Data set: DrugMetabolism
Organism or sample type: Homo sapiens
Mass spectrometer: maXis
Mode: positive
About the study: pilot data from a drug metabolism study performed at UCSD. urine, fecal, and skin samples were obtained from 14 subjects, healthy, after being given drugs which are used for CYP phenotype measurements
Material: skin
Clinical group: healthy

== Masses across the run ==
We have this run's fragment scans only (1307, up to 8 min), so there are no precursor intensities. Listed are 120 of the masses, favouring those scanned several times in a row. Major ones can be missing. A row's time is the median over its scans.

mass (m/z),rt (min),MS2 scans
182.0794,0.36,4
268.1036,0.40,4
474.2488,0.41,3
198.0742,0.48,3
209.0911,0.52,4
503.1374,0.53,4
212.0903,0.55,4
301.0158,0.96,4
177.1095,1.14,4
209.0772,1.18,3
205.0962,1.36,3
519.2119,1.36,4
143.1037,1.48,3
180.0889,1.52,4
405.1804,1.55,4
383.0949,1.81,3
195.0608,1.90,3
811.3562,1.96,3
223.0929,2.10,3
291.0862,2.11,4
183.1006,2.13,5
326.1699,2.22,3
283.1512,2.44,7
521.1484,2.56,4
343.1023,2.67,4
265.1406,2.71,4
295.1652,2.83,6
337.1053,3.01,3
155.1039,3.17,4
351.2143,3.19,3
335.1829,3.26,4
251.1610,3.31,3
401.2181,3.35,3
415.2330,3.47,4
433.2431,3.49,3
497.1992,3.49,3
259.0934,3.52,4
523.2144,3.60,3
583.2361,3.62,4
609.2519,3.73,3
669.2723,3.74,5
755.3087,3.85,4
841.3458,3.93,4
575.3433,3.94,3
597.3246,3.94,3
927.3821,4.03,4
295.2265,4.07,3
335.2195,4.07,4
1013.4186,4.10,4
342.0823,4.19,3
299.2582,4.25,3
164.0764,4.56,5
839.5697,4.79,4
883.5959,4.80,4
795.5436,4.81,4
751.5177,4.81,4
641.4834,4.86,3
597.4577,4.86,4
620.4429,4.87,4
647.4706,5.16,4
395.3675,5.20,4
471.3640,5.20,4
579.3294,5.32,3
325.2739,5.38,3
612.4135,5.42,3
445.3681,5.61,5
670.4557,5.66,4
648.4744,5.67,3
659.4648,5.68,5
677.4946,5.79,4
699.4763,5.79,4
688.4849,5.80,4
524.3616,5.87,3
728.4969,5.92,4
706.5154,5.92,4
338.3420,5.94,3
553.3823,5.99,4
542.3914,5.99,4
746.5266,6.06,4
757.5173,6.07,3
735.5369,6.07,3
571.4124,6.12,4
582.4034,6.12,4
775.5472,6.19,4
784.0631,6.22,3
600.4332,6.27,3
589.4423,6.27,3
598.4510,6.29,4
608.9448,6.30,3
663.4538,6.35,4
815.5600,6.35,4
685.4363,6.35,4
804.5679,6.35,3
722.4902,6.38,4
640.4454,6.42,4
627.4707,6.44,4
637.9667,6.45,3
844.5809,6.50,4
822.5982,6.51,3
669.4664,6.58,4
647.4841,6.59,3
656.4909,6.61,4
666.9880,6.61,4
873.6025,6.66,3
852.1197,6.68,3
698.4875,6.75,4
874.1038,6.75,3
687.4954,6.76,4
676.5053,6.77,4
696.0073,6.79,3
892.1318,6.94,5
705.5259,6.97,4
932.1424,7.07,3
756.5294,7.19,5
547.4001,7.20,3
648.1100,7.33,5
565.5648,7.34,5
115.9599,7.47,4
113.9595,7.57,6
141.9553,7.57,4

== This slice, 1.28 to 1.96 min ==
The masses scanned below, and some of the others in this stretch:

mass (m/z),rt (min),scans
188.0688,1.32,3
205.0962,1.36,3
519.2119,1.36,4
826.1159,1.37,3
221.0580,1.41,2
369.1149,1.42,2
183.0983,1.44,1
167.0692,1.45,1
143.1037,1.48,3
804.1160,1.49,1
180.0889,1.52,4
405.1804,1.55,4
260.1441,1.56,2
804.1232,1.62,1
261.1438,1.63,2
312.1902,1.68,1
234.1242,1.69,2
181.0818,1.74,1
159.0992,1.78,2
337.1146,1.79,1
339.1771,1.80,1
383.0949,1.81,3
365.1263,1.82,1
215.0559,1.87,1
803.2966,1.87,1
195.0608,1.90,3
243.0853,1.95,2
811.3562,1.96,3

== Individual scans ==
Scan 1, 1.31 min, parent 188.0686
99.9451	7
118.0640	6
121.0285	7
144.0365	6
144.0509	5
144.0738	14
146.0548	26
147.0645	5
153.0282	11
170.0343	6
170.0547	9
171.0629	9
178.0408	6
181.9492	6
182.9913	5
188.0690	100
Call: The ion is C11H10NO2+. A better scan would help confirm this.

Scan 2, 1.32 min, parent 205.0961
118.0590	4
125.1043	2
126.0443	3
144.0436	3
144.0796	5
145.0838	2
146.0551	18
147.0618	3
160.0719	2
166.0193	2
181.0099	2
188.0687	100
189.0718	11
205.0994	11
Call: Likely Tryptophan, NC(Cc1c[nH]c2ccccc12)C(=O)O (C11H12N2O2, [M+H]+). A better scan would help confirm this.
Peak assignments:
144.0796: C10H10N+ (loss of CH3NO2)
188.0687: C11H10NO2+ (loss of NH3)
Ranked candidates for C11H12N2O2 [M+H]+:
Tryptophan, NC(Cc1c[nH]c2ccccc12)C(=O)O 0.72
not listed 0.28

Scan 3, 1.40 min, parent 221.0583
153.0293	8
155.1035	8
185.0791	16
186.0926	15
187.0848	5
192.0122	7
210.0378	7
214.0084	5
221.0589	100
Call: The ion is C10H10ClN4+. A better scan would help confirm this.

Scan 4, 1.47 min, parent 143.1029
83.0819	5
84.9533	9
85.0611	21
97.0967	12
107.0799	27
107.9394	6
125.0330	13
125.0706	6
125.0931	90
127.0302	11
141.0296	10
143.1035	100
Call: Ion formula probably C6H16NaO2+. Another ion of the same compound would help confirm this.

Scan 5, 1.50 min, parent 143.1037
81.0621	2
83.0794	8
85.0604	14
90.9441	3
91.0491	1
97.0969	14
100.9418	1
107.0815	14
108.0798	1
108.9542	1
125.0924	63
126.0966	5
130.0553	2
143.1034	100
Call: Ion formula probably C6H16NaO2+. Another ion of the same compound would help confirm this.
Peak assignments:
125.0924: C6H14NaO+ (loss of H2O)
143.1034: C6H16NaO2+ (precursor)

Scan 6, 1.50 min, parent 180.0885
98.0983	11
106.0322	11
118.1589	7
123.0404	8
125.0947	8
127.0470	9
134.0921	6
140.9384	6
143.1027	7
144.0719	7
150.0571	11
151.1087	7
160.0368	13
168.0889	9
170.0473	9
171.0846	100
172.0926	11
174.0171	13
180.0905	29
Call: The ion is C6H14NO5+. Possibly formed in the source. Much of the strong signal is not assigned to this ion.

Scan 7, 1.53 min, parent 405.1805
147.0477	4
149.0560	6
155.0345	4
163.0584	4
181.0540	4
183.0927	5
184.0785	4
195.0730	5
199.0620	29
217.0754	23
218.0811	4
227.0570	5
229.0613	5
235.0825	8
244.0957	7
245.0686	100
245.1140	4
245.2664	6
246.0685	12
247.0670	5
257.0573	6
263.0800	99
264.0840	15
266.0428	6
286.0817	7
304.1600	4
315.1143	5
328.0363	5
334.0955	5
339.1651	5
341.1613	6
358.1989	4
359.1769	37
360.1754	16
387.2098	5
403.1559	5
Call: Ion formula probably C24H25N2O4+. A better scan would help confirm this.
Peak assignments:
149.0560: C4H9N2O4+
183.0927: C12H11N2+
217.0754: C15H9N2+ (loss of C9H16O4)
244.0957: C14H14NO3+ (loss of C10H11NO)
245.0686: C16H9N2O+ (loss of C8H16O3)
263.0800: C16H11N2O2+ (loss of C8H14O2)
266.0428: C15H8NO4+ (loss of C9H17N)
315.1143: C20H15N2O2+ (loss of C4H10O2)
341.1613: C23H21N2O+ (loss of CH2O2 + H2O)
359.1769: C23H23N2O2+ (loss of CH2O2)

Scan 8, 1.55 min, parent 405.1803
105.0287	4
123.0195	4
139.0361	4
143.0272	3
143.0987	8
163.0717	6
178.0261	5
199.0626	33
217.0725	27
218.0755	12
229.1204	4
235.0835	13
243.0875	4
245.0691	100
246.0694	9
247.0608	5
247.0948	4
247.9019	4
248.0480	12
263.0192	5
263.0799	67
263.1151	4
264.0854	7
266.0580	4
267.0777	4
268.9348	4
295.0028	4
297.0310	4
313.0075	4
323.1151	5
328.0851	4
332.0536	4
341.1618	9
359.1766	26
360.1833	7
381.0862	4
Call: Ion formula probably C24H25N2O4+. A better scan would help confirm this.
Peak assignments:
105.0287: C2H5N2O3+
163.0717: C5H11N2O4+
245.0691: C16H9N2O+ (loss of C8H16O3)
263.0799: C16H11N2O2+ (loss of C8H14O2)
263.1151: C17H15N2O+ (loss of C7H10O3)
323.1151: C22H15N2O+
341.1618: C23H21N2O+ (loss of CH2O2 + H2O)
359.1766: C23H23N2O2+ (loss of CH2O2)

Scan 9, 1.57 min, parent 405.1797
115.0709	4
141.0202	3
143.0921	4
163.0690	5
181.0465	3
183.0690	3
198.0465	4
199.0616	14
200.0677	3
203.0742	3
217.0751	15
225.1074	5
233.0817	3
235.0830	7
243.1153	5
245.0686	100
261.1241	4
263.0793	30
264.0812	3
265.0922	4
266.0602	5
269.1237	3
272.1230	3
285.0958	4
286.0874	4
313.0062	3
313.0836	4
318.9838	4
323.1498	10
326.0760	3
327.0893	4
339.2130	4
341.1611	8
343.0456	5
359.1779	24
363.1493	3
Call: Ion formula probably C24H25N2O4+. A better scan would help confirm this.
Peak assignments:
163.0690: C5H11N2O4+
217.0751: C15H9N2+ (loss of C9H16O4)
243.1153: C19H15+ (loss of C5H10N2O4)
245.0686: C16H9N2O+ (loss of C8H16O3)
263.0793: C16H11N2O2+ (loss of C8H14O2)
286.0874: C19H12NO2+ (loss of C5H13NO2)
313.0836: C21H13O3+
341.1611: C23H21N2O+ (loss of CH2O2 + H2O)

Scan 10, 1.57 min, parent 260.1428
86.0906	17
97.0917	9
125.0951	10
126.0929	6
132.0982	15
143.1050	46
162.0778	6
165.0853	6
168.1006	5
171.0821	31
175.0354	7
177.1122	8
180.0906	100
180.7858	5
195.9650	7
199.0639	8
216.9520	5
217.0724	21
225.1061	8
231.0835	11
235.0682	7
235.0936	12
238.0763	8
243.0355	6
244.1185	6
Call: Ranked ion formulas (unconfirmed): C11H22N3O2S+ 0.14.

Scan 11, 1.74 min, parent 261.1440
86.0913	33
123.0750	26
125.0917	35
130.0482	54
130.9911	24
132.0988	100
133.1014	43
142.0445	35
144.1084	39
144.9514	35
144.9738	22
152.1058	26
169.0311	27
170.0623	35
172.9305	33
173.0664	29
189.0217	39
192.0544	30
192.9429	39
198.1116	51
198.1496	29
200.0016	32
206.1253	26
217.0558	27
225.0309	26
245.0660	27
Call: The ion is C11H21N2O5+. A better scan would help confirm this.

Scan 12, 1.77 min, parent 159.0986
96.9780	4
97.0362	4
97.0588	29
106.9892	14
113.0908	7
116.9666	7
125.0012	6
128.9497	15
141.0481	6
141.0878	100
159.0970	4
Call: Ion formula probably C6H16NaO3+. Another ion of the same compound would help confirm this.
Peak assignments:
141.0878: C6H14NaO2+ (loss of H2O)
159.0970: C6H16NaO3+ (precursor)

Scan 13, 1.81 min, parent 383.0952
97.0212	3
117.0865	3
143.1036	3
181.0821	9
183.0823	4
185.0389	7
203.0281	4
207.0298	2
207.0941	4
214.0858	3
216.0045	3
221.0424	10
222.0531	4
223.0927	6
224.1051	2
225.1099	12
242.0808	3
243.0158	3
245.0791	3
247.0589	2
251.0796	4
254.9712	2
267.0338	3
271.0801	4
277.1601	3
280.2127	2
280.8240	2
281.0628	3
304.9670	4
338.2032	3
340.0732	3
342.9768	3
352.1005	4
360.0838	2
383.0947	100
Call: Ion formula probably C15H20NaO10+. A better scan would help confirm this.
Peak assignments:
181.0821: C8H14NaO3+
207.0298: C10H7O5+
223.0927: C10H16NaO4+ (loss of C5H4O6)
254.9712: C7H4NaO9+ (loss of C8H16O)
383.0947: C15H20NaO10+ (precursor)

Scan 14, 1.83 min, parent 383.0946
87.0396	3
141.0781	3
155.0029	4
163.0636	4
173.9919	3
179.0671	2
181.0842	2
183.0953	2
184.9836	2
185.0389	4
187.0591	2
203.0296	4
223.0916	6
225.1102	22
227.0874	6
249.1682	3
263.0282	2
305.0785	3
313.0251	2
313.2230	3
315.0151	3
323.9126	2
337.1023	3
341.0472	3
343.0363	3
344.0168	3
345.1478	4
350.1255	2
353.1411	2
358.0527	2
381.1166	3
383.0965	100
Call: Ion formula probably C15H20NaO10+. A better scan would help confirm this.
Peak assignments:
179.0671: C8H12NaO3+
187.0591: C8H11O5+ (loss of C7H9NaO5)
203.0296: C9H8NaO4+ (loss of C6H12O6)
223.0916: C10H16NaO4+ (loss of C5H4O6)
227.0874: C9H16NaO5+ (loss of C6H4O5)
341.0472: C12H14NaO10+ (loss of C3H6)
383.0965: C15H20NaO10+ (precursor)

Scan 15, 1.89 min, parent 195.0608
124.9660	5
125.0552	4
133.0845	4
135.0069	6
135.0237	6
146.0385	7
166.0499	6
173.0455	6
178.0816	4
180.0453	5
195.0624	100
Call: Ion formula probably C8H12NaO4+. A better scan would help confirm this.

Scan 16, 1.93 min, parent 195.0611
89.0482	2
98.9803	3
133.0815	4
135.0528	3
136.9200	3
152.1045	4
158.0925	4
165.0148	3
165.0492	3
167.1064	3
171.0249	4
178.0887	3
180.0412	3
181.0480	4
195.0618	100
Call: Ion formula probably C8H12NaO4+. A better scan would help confirm this.

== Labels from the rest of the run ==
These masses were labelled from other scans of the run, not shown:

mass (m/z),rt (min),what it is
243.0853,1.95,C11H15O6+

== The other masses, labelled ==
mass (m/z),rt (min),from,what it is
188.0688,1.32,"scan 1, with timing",probably [M+H-NH3]+ of the molecule that gives 205.0962 (likely Tryptophan)
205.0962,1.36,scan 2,"likely Tryptophan, C11H12N2O2 [M+H]+"
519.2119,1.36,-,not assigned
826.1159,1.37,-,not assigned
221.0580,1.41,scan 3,probably C10H10ClN4+
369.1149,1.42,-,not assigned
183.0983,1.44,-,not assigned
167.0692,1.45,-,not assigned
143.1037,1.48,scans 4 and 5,tentatively C6H16NaO2+
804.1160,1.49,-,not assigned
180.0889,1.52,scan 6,probably C6H14NO5+ (the spectrum may be mixed)
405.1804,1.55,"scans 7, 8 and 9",tentatively C24H25N2O4+
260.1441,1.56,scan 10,not assigned
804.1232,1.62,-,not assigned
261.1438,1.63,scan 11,probably C11H21N2O5+
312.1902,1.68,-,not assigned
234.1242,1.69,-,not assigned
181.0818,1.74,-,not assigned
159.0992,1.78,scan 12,tentatively C6H16NaO3+
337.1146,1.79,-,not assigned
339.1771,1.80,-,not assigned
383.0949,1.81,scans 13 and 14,tentatively C15H20NaO10+
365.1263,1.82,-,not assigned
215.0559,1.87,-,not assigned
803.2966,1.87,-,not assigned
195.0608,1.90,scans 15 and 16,tentatively C8H12NaO4+
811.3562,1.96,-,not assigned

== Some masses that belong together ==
- At 1.36 min, 2 masses probably come from one molecule, likely Tryptophan (C11H12N2O2): 205.0962 [M+H]+ and 188.0688 [M+H-NH3]+.